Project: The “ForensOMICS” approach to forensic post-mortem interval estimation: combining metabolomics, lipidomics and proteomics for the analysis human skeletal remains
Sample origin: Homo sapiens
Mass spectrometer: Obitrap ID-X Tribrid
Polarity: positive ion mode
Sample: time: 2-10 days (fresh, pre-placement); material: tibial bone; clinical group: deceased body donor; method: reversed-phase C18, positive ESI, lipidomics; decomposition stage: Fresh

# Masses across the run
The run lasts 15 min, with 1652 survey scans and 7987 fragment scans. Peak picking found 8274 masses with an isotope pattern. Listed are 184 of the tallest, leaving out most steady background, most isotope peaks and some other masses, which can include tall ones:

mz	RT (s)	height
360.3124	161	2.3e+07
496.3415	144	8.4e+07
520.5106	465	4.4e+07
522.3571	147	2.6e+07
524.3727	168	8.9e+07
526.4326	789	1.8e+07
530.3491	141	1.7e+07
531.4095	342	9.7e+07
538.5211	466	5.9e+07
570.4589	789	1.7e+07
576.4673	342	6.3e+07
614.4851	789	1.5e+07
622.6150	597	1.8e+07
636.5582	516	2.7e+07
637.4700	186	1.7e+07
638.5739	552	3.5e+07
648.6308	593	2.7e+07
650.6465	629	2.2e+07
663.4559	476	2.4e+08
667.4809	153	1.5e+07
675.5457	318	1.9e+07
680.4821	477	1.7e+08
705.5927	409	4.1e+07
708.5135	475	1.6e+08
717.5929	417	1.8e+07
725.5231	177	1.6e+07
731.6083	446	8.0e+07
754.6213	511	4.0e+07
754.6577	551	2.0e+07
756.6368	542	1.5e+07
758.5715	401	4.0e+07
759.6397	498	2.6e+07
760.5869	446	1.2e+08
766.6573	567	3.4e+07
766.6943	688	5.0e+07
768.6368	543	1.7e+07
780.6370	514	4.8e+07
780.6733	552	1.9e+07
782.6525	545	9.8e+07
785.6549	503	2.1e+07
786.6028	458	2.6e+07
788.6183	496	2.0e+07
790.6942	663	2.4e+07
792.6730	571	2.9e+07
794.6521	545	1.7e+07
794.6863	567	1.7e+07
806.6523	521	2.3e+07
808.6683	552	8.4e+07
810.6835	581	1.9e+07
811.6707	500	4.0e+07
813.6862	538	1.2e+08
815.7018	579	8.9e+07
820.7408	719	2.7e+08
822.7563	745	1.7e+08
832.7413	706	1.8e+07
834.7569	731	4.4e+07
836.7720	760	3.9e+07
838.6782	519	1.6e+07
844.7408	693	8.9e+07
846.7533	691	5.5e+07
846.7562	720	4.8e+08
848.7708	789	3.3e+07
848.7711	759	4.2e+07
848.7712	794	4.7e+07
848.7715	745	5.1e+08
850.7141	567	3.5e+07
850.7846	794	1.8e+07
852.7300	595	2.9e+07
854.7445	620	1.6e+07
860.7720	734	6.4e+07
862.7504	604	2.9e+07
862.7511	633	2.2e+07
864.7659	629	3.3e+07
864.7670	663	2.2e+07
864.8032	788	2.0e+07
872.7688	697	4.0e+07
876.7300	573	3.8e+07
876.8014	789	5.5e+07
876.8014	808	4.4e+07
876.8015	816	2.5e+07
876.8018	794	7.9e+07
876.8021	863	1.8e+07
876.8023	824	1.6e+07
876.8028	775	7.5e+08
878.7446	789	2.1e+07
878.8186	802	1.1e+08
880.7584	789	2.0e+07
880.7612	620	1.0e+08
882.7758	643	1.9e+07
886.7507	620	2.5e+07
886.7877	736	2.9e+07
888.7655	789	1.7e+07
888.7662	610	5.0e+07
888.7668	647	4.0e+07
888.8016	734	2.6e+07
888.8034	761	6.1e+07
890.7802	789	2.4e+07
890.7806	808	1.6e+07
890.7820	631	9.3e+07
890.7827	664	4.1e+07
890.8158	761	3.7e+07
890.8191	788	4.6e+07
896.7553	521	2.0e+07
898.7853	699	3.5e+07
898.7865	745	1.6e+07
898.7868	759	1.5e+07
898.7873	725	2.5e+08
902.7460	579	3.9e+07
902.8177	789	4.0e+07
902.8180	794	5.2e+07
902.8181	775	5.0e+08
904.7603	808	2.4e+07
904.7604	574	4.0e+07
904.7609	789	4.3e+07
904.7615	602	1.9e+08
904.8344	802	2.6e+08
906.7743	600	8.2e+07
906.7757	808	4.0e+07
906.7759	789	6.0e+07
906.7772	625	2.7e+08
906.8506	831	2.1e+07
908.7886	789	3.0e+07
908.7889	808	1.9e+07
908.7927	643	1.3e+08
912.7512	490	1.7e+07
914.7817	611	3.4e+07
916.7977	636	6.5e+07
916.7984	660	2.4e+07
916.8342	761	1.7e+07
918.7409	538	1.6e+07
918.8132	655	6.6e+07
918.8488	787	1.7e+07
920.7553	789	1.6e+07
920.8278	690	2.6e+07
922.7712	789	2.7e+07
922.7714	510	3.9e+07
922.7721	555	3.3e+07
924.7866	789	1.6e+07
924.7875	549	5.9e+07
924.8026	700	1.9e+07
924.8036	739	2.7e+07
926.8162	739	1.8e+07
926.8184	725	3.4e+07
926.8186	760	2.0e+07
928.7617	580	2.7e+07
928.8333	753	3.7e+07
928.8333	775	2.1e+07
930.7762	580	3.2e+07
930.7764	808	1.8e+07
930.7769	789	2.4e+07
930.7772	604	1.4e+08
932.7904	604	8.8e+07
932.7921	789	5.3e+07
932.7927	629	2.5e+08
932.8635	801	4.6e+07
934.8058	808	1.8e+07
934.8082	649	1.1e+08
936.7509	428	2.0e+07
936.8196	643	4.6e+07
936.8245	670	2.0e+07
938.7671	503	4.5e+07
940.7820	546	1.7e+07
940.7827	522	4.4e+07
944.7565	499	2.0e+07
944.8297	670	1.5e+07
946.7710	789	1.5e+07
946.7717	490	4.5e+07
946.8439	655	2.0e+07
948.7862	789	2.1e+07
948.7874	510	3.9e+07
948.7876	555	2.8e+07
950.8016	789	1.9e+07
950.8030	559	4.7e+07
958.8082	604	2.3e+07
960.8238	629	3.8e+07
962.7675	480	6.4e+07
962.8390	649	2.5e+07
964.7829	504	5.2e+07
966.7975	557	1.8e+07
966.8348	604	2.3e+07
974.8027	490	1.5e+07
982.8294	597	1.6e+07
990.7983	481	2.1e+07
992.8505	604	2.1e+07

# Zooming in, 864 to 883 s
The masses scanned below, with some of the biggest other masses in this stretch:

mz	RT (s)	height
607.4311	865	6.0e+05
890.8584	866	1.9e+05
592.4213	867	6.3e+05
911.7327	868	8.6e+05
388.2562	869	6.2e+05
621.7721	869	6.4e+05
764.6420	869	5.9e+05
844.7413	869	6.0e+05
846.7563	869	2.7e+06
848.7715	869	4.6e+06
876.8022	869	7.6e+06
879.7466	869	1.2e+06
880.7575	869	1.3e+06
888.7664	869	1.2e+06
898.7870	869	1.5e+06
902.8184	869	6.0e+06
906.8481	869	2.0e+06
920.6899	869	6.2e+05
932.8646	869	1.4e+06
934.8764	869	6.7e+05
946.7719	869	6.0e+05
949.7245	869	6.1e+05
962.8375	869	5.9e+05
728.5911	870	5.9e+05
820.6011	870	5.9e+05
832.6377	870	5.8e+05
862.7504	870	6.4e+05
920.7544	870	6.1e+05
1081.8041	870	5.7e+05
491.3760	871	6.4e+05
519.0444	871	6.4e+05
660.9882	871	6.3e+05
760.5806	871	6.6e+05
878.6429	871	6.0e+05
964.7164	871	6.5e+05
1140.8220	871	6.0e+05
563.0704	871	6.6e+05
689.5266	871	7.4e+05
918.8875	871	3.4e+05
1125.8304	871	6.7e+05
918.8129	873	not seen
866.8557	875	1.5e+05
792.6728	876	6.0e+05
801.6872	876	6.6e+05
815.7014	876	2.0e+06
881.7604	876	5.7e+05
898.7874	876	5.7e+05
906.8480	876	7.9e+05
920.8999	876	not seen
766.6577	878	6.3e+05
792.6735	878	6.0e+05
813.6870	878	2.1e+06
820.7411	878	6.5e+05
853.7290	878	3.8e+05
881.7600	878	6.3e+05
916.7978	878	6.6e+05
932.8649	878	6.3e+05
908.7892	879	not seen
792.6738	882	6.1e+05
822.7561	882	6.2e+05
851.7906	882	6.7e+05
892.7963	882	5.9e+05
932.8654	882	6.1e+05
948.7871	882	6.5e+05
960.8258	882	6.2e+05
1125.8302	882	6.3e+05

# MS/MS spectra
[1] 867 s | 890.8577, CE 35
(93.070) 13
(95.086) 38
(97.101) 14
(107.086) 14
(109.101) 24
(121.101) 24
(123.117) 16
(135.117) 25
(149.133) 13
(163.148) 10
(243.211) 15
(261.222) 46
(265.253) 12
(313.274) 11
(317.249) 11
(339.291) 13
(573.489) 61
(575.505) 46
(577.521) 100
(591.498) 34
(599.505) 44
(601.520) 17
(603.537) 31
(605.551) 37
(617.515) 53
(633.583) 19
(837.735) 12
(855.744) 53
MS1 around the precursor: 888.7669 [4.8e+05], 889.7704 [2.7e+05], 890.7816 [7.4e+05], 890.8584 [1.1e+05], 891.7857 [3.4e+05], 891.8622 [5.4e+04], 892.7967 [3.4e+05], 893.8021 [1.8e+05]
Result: Best ion formula, uncertain: C57H112NO5+. The spectrum may be mixed.
Fragment ions:
93.070 C7H9+
95.086 C7H11+
97.101 C7H13+
107.086 C8H11+
109.101 C8H13+
123.117 C9H15+
149.133 C11H17+
163.148 C12H19+
243.211 C18H27+
261.222 C18H29O+
265.253 C18H33O+
313.274 C19H37O3+
317.249 C21H33O2+
339.291 C21H39O3+
577.521 C37H69O4+
605.551 C39H73O4+
633.583 C41H77O4+

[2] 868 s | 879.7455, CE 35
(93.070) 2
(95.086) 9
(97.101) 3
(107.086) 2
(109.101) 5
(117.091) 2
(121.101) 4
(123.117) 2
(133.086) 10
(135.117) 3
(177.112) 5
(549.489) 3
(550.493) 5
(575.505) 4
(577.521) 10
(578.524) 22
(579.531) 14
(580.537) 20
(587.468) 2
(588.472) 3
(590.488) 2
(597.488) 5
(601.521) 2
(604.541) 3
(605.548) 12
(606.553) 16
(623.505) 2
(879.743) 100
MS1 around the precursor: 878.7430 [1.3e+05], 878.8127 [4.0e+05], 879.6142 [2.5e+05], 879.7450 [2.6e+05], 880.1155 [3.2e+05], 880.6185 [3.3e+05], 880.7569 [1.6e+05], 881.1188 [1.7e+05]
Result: Best ion formula, uncertain: C57H99O6+. This scan alone may not settle the call. The spectrum may be mixed.
Fragment ions:
93.070 C7H9+
95.086 C7H11+
97.101 C7H13+
107.086 C8H11+
109.101 C8H13+
117.091 C6H13O2+
123.117 C9H15+
549.489 C35H65O4+
575.505 C37H67O4+
577.521 C37H69O4+
587.468 C37H63O5+
597.488 C39H65O4+
601.521 C39H69O4+
604.541 C39H72O4+•
605.548 C39H73O4+
623.505 C41H67O4+
879.743 C57H99O6+ (precursor)

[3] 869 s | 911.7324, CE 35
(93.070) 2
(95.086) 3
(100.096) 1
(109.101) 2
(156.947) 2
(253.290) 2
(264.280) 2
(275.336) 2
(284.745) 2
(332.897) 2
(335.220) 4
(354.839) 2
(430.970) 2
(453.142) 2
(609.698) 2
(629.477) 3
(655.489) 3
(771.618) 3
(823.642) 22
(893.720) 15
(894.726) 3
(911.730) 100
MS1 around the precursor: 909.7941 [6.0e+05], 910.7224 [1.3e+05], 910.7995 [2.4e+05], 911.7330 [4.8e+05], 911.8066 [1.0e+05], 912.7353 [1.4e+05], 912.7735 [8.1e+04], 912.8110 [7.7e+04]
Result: Best ion formula, uncertain: C55H100NaO8+.
Fragment ions:
93.070 C7H9+
95.086 C7H11+
109.101 C8H13+
253.290 C18H37+
335.220 C18H32NaO4+
655.489 C39H68NaO6+
823.642 C50H88NaO7+
893.720 C55H98NaO7+
894.726 C55H99NaO7+•
911.730 C55H100NaO8+ (precursor)

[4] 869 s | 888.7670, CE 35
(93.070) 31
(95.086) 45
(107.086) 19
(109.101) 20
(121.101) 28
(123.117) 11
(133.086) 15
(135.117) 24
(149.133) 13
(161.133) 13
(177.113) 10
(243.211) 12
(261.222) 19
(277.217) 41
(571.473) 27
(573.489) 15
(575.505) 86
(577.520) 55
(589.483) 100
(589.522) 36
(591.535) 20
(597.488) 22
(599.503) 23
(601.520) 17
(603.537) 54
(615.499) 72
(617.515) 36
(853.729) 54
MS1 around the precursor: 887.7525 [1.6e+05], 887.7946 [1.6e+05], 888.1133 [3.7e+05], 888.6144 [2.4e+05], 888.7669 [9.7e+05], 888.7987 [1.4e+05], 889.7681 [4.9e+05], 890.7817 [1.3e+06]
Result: C55H102NO7+; most likely C55H98O7 as [M+NH4]+. No structure assigned.
Fragment ions:
93.070 C7H9+
95.086 C7H11+
107.086 C8H11+
109.101 C8H13+
123.117 C9H15+
149.133 C11H17+
161.133 C12H17+
243.211 C18H27+
261.222 C18H29O+
277.217 C18H29O2+
571.473 C37H63O4+
573.489 C37H65O4+
575.505 C37H67O4+
577.520 C37H69O4+
589.483 C37H65O5+
589.522 C38H69O4+
591.535 C38H71O4+
599.503 C39H67O4+
601.520 C39H69O4+
603.537 C39H71O4+
615.499 C39H67O5+
617.515 C39H69O5+
853.729 C55H97O6+

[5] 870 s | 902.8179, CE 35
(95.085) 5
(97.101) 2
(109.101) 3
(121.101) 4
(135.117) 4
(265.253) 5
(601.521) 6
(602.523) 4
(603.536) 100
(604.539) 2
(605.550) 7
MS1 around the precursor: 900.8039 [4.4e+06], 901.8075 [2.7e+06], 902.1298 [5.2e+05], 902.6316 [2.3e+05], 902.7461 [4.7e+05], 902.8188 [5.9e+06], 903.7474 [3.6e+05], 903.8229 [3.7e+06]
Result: triacylglycerol; TG 54:3; C57H104O6; [M+NH4]+. Sum composition; the individual chains are not resolved.
Fragment ions:
95.085 C7H11+
265.253 C18H33O+
601.521 C39H69O4+
603.536 C39H71O4+
605.550 C39H73O4+

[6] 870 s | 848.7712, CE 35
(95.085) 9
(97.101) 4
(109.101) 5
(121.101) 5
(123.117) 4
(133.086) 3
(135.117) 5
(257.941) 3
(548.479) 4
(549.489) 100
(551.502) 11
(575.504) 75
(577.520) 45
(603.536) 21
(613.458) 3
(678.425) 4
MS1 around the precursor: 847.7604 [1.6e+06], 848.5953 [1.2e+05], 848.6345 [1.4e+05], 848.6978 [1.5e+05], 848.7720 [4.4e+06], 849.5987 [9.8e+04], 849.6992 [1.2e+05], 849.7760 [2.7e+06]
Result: triacylglycerol; TG 50:2; C53H98O6; [M+NH4]+.
Fragment ions:
95.085 C7H11+
109.101 C8H13+
549.489 C35H65O4+
551.502 C35H67O4+
575.504 C37H67O4+
577.520 C37H69O4+
603.536 C39H71O4+

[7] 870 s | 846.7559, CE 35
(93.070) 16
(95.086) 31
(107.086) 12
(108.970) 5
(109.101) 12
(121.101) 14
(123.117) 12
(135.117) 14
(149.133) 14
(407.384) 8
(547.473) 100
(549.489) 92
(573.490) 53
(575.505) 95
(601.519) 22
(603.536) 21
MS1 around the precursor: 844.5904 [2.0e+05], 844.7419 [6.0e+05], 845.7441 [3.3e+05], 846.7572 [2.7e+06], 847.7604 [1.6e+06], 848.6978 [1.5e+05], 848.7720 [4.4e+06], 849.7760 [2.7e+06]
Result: triacylglycerol; TG 50:3; C53H96O6; [M+NH4]+. Sum composition; the individual chains are not resolved.
Fragment ions:
93.070 C7H9+
95.086 C7H11+
107.086 C8H11+
109.101 C8H13+
123.117 C9H15+
149.133 C11H17+
547.473 C35H63O4+
549.489 C35H65O4+
573.490 C37H65O4+
575.505 C37H67O4+
601.519 C39H69O4+
603.536 C39H71O4+

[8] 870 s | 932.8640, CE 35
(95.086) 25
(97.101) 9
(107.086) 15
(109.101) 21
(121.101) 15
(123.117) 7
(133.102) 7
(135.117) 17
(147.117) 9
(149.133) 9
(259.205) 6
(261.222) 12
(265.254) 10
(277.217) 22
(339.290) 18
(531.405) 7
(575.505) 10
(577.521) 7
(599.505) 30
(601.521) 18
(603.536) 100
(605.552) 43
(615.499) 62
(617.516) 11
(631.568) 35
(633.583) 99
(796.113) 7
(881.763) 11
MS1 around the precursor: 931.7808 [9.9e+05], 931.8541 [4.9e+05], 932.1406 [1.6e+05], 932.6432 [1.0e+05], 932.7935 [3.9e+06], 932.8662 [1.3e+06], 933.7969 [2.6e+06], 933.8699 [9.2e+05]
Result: C59H114NO6+; most likely C59H110O6 as [M+NH4]+. No structure assigned.
Fragment ions:
95.086 C7H11+
97.101 C7H13+
107.086 C8H11+
109.101 C8H13+
123.117 C9H15+
133.102 C10H13+
147.117 C11H15+
149.133 C11H17+
259.205 C18H27O+
261.222 C18H29O+
265.254 C18H33O+
277.217 C18H29O2+
339.290 C21H39O3+
575.505 C37H67O4+
577.521 C37H69O4+
603.536 C39H71O4+
605.552 C39H73O4+
631.568 C41H75O4+
633.583 C41H77O4+

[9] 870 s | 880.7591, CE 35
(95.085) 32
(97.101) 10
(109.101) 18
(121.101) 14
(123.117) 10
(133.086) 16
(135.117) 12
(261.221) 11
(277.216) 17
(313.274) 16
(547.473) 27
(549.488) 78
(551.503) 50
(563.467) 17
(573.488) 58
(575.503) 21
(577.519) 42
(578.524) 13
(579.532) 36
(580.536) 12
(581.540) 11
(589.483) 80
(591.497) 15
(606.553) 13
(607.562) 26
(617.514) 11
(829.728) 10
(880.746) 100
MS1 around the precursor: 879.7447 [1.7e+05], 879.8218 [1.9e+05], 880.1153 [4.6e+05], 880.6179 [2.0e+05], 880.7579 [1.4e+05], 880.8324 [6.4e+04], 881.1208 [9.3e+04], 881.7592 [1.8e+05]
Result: By mass alone: 123.117 C9H15+, 109.101 C8H13+, 97.101 C7H13+, 95.085 C7H11+. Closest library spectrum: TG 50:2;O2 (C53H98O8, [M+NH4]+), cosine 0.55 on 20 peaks; too weak to name it. The spectrum may be mixed.

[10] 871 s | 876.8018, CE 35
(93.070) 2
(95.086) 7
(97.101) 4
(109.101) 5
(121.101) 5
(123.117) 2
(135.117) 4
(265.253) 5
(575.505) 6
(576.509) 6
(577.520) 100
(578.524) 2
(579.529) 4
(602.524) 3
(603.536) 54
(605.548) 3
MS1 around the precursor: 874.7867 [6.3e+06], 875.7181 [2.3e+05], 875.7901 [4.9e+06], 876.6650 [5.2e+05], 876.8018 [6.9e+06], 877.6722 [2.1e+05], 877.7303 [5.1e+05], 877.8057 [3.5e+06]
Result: triacylglycerol; TG 52:2; C55H102O6; [M+NH4]+. Sum composition; the individual chains are not resolved.
Fragment ions:
95.086 C7H11+
109.101 C8H13+
265.253 C18H33O+
575.505 C37H67O4+
577.520 C37H69O4+
603.536 C39H71O4+

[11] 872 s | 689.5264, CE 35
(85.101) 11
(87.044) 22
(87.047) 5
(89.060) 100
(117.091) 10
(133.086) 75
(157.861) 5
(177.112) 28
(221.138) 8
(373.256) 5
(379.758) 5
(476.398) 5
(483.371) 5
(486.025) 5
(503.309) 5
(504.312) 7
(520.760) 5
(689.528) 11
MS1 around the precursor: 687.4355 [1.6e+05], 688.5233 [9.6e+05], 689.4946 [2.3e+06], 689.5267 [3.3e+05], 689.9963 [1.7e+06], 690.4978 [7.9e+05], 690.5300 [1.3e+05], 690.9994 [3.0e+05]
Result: By mass alone: 133.086 C6H13O3+, 117.091 C6H13O2+, 89.060 C4H9O2+, 87.044 C4H7O2+, 85.101 C6H13+. Commonly read as 133.086 (polyethylene glycol unit), 89.060 (polyethylene glycol unit), though other structures fit. The spectrum may be mixed.

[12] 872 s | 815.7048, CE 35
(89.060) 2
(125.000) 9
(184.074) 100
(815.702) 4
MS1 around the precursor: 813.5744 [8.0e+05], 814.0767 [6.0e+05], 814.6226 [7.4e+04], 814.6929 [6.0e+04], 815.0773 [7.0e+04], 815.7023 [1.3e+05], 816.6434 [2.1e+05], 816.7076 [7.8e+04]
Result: SM 42:1;O2, C47H95N2O6P, [M+H]+; sphingomyelin by its class-specific fragments.
Fragment ions:
125.000 C2H6O4P+
184.074 C5H15NO4P+
815.702 C47H96N2O6P+ (precursor)

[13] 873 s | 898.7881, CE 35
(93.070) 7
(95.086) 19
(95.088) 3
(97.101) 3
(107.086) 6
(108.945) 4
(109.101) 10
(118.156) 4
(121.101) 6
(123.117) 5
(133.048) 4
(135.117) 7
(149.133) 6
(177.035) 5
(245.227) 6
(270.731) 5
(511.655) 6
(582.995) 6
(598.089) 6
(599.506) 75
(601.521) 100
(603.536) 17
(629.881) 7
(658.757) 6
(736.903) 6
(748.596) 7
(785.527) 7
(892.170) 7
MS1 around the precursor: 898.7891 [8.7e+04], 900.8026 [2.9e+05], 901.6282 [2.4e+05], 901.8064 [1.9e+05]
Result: C57H104NO6+; most likely C57H100O6 as [M+NH4]+. No structure assigned.
Fragment ions:
93.070 C7H9+
95.086 C7H11+
107.086 C8H11+
109.101 C8H13+
123.117 C9H15+
149.133 C11H17+
245.227 C18H29+
599.506 C39H67O4+
601.521 C39H69O4+
603.536 C39H71O4+

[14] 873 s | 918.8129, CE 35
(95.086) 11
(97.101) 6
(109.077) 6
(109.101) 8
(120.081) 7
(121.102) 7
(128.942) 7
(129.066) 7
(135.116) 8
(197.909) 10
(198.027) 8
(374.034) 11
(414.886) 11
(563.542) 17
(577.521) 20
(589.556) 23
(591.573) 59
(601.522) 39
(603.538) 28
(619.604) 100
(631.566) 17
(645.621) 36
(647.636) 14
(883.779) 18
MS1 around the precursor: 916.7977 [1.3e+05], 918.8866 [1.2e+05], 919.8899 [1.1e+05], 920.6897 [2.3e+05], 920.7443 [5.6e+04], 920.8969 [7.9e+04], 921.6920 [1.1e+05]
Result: Best ion formula, uncertain: C57H108NO7+.
Fragment ions:
95.086 C7H11+
97.101 C7H13+
109.101 C8H13+
563.542 C37H71O3+
577.521 C37H69O4+
589.556 C39H73O3+
591.573 C39H75O3+
601.522 C39H69O4+
619.604 C41H79O3+
631.566 C41H75O4+
645.621 C43H81O3+
647.636 C43H83O3+
883.779 C57H103O6+

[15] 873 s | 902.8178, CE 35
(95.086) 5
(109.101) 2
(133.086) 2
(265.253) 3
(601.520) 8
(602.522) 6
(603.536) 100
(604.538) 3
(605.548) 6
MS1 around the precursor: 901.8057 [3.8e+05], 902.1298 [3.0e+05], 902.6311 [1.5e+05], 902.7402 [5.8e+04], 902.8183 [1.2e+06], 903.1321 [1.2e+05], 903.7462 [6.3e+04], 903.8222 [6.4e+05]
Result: [M+NH4]+ of TG 54:3, C57H104O6 (rule-based lipid annotation). Sum composition; the individual chains are not resolved.
Fragment ions:
95.086 C7H11+
601.520 C39H69O4+
603.536 C39H71O4+
605.548 C39H73O4+

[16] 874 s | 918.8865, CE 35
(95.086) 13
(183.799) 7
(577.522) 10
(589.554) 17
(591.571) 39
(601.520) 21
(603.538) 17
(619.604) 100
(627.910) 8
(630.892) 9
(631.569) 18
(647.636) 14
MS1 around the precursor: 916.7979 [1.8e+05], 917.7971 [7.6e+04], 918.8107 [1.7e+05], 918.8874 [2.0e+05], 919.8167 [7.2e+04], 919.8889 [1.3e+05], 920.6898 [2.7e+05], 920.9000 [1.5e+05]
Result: Best ion formula, uncertain: C59H116NO5+.
Fragment ions:
95.086 C7H11+
577.522 C37H69O4+
589.554 C39H73O3+
591.571 C39H75O3+
619.604 C41H79O3+
647.636 C43H83O3+

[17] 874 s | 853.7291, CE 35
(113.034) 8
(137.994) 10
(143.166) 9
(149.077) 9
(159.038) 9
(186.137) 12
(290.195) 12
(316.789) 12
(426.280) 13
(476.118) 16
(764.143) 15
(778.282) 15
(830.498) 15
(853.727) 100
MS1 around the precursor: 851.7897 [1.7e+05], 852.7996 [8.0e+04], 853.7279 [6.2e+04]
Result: Composition C53H98NaO6+; not identified further. Another ion of the same compound would help confirm this.

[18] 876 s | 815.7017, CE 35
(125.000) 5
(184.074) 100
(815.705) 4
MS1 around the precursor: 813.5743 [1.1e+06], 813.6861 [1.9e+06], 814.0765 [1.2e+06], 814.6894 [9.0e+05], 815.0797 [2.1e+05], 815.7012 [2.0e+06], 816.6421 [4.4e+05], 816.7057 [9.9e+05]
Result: C47H96N2O6P+; most likely C47H95N2O6P as [M+H]+. No structure assigned.
Fragment ions:
125.000 C2H6O4P+
184.074 C5H15NO4P+
815.705 C47H96N2O6P+ (precursor)

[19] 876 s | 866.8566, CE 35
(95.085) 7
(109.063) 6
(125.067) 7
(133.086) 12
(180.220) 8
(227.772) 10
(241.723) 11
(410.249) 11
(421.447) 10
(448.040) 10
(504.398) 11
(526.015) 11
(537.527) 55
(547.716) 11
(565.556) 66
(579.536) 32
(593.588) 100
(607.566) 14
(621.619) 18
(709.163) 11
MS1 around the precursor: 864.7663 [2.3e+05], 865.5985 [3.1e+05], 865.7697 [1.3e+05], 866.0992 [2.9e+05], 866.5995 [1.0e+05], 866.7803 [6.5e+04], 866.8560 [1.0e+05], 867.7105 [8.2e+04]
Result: Best ion formula, uncertain: C55H112NO5+.
Fragment ions:
95.085 C7H11+
537.527 C35H69O3+
565.556 C37H73O3+
593.588 C39H77O3+
621.619 C41H81O3+

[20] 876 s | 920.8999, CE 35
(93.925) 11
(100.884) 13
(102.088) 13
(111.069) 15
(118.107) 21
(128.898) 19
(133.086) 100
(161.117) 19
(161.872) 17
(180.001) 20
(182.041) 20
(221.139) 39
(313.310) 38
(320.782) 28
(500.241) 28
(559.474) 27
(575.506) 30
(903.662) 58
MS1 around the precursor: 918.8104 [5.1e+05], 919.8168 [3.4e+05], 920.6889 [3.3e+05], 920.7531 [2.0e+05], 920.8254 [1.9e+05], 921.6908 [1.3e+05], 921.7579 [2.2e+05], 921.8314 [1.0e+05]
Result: By mass alone: 161.117 C8H17O3+, 133.086 C6H13O3+. Commonly read as 133.086 (polyethylene glycol unit), though other structures fit.

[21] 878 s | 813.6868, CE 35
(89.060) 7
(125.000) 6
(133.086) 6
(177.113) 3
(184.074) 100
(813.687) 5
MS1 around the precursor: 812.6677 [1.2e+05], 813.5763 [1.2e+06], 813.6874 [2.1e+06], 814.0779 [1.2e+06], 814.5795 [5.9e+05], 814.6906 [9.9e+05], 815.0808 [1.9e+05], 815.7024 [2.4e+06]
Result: Lipid SM 42:2;O2 (C47H93N2O6P, [M+H]+); chains and positions are not fixed.
Fragment ions:
125.000 C2H6O4P+
184.074 C5H15NO4P+
813.687 C47H94N2O6P+ (precursor)

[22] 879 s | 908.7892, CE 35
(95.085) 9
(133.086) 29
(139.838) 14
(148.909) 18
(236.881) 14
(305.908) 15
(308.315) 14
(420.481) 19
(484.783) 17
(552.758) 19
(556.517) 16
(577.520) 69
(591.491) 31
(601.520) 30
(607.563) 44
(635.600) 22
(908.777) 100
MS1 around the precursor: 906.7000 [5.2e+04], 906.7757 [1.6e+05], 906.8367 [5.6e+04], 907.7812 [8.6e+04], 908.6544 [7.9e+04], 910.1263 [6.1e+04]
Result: By mass alone: 133.086 C6H13O3+, 95.085 C7H11+. Commonly read as 133.086 (polyethylene glycol unit), though other structures fit.

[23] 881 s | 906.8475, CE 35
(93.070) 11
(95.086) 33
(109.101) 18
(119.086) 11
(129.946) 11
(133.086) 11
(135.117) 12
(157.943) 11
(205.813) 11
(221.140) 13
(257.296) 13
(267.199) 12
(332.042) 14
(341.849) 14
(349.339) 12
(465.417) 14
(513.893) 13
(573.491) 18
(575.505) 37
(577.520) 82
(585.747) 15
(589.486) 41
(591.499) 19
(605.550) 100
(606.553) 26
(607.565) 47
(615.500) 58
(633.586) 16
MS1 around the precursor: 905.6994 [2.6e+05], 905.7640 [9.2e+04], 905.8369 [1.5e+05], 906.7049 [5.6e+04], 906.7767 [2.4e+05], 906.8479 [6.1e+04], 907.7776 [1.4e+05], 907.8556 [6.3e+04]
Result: Best ion formula, uncertain: C57H112NO6+. The spectrum may be mixed.
Fragment ions:
93.070 C7H9+
95.086 C7H11+
109.101 C8H13+
119.086 C9H11+
267.199 C19H25N+•
577.520 C37H69O4+
605.550 C39H73O4+
607.565 C39H75O4+

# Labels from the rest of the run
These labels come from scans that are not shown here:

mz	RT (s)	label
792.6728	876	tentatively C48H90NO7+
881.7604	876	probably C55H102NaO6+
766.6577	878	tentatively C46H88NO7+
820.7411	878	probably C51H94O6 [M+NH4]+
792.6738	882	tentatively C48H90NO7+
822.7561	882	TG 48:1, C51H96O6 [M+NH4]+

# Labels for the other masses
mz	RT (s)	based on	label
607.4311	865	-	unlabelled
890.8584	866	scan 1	tentatively C57H112NO5+ (the spectrum may be mixed)
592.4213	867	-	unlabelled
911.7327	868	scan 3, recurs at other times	tentatively C55H100NaO8+ (perhaps background, or a peak's tail)
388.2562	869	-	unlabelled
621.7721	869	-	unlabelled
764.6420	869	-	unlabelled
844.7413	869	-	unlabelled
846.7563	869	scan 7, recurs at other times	TG 50:3, C53H96O6 [M+NH4]+ (perhaps background, or a peak's tail)
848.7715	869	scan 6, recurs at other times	TG 50:2, C53H98O6 [M+NH4]+ (perhaps background, or a peak's tail)
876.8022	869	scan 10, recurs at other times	TG 52:2, C55H102O6 [M+NH4]+ (perhaps background, or a peak's tail)
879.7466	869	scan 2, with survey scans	probably an isotope peak of 878.7447, and not the ion that its scan alone suggests
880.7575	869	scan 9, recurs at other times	unlabelled (perhaps background, or a peak's tail)
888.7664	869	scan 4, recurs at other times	probably C55H98O7 [M+NH4]+ (perhaps background, or a peak's tail)
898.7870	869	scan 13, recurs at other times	probably C57H100O6 [M+NH4]+ (perhaps background, or a peak's tail)
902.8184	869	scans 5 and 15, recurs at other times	TG 54:3, C57H104O6 [M+NH4]+ (perhaps background, or a peak's tail)
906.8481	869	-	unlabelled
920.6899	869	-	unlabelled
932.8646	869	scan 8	probably C59H110O6 [M+NH4]+
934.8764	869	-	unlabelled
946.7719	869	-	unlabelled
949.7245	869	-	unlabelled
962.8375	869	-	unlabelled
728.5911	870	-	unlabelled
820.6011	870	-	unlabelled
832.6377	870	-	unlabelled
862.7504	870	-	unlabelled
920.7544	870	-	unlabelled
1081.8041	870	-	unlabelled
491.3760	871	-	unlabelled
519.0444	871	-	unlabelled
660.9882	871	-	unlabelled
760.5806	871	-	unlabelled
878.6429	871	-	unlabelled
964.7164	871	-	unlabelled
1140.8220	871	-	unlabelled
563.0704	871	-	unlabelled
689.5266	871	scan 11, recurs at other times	unlabelled (perhaps background, or a peak's tail)
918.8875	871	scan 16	tentatively C59H116NO5+
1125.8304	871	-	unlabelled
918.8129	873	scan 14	tentatively C57H108NO7+ (not in the survey scan, so doubtful)
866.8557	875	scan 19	tentatively C55H112NO5+
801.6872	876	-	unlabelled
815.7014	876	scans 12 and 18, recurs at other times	SM 42:1;O2, C47H95N2O6P [M+H]+ (perhaps background, or a peak's tail)
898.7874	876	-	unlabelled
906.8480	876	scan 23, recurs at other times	tentatively C57H112NO6+ (the spectrum may be mixed) (perhaps background, or a peak's tail)
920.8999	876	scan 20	unlabelled
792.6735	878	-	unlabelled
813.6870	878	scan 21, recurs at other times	SM 42:2;O2, C47H93N2O6P [M+H]+ (perhaps background, or a peak's tail)
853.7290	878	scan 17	probably C53H98NaO6+
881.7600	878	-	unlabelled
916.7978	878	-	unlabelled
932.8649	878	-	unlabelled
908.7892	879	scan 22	unlabelled
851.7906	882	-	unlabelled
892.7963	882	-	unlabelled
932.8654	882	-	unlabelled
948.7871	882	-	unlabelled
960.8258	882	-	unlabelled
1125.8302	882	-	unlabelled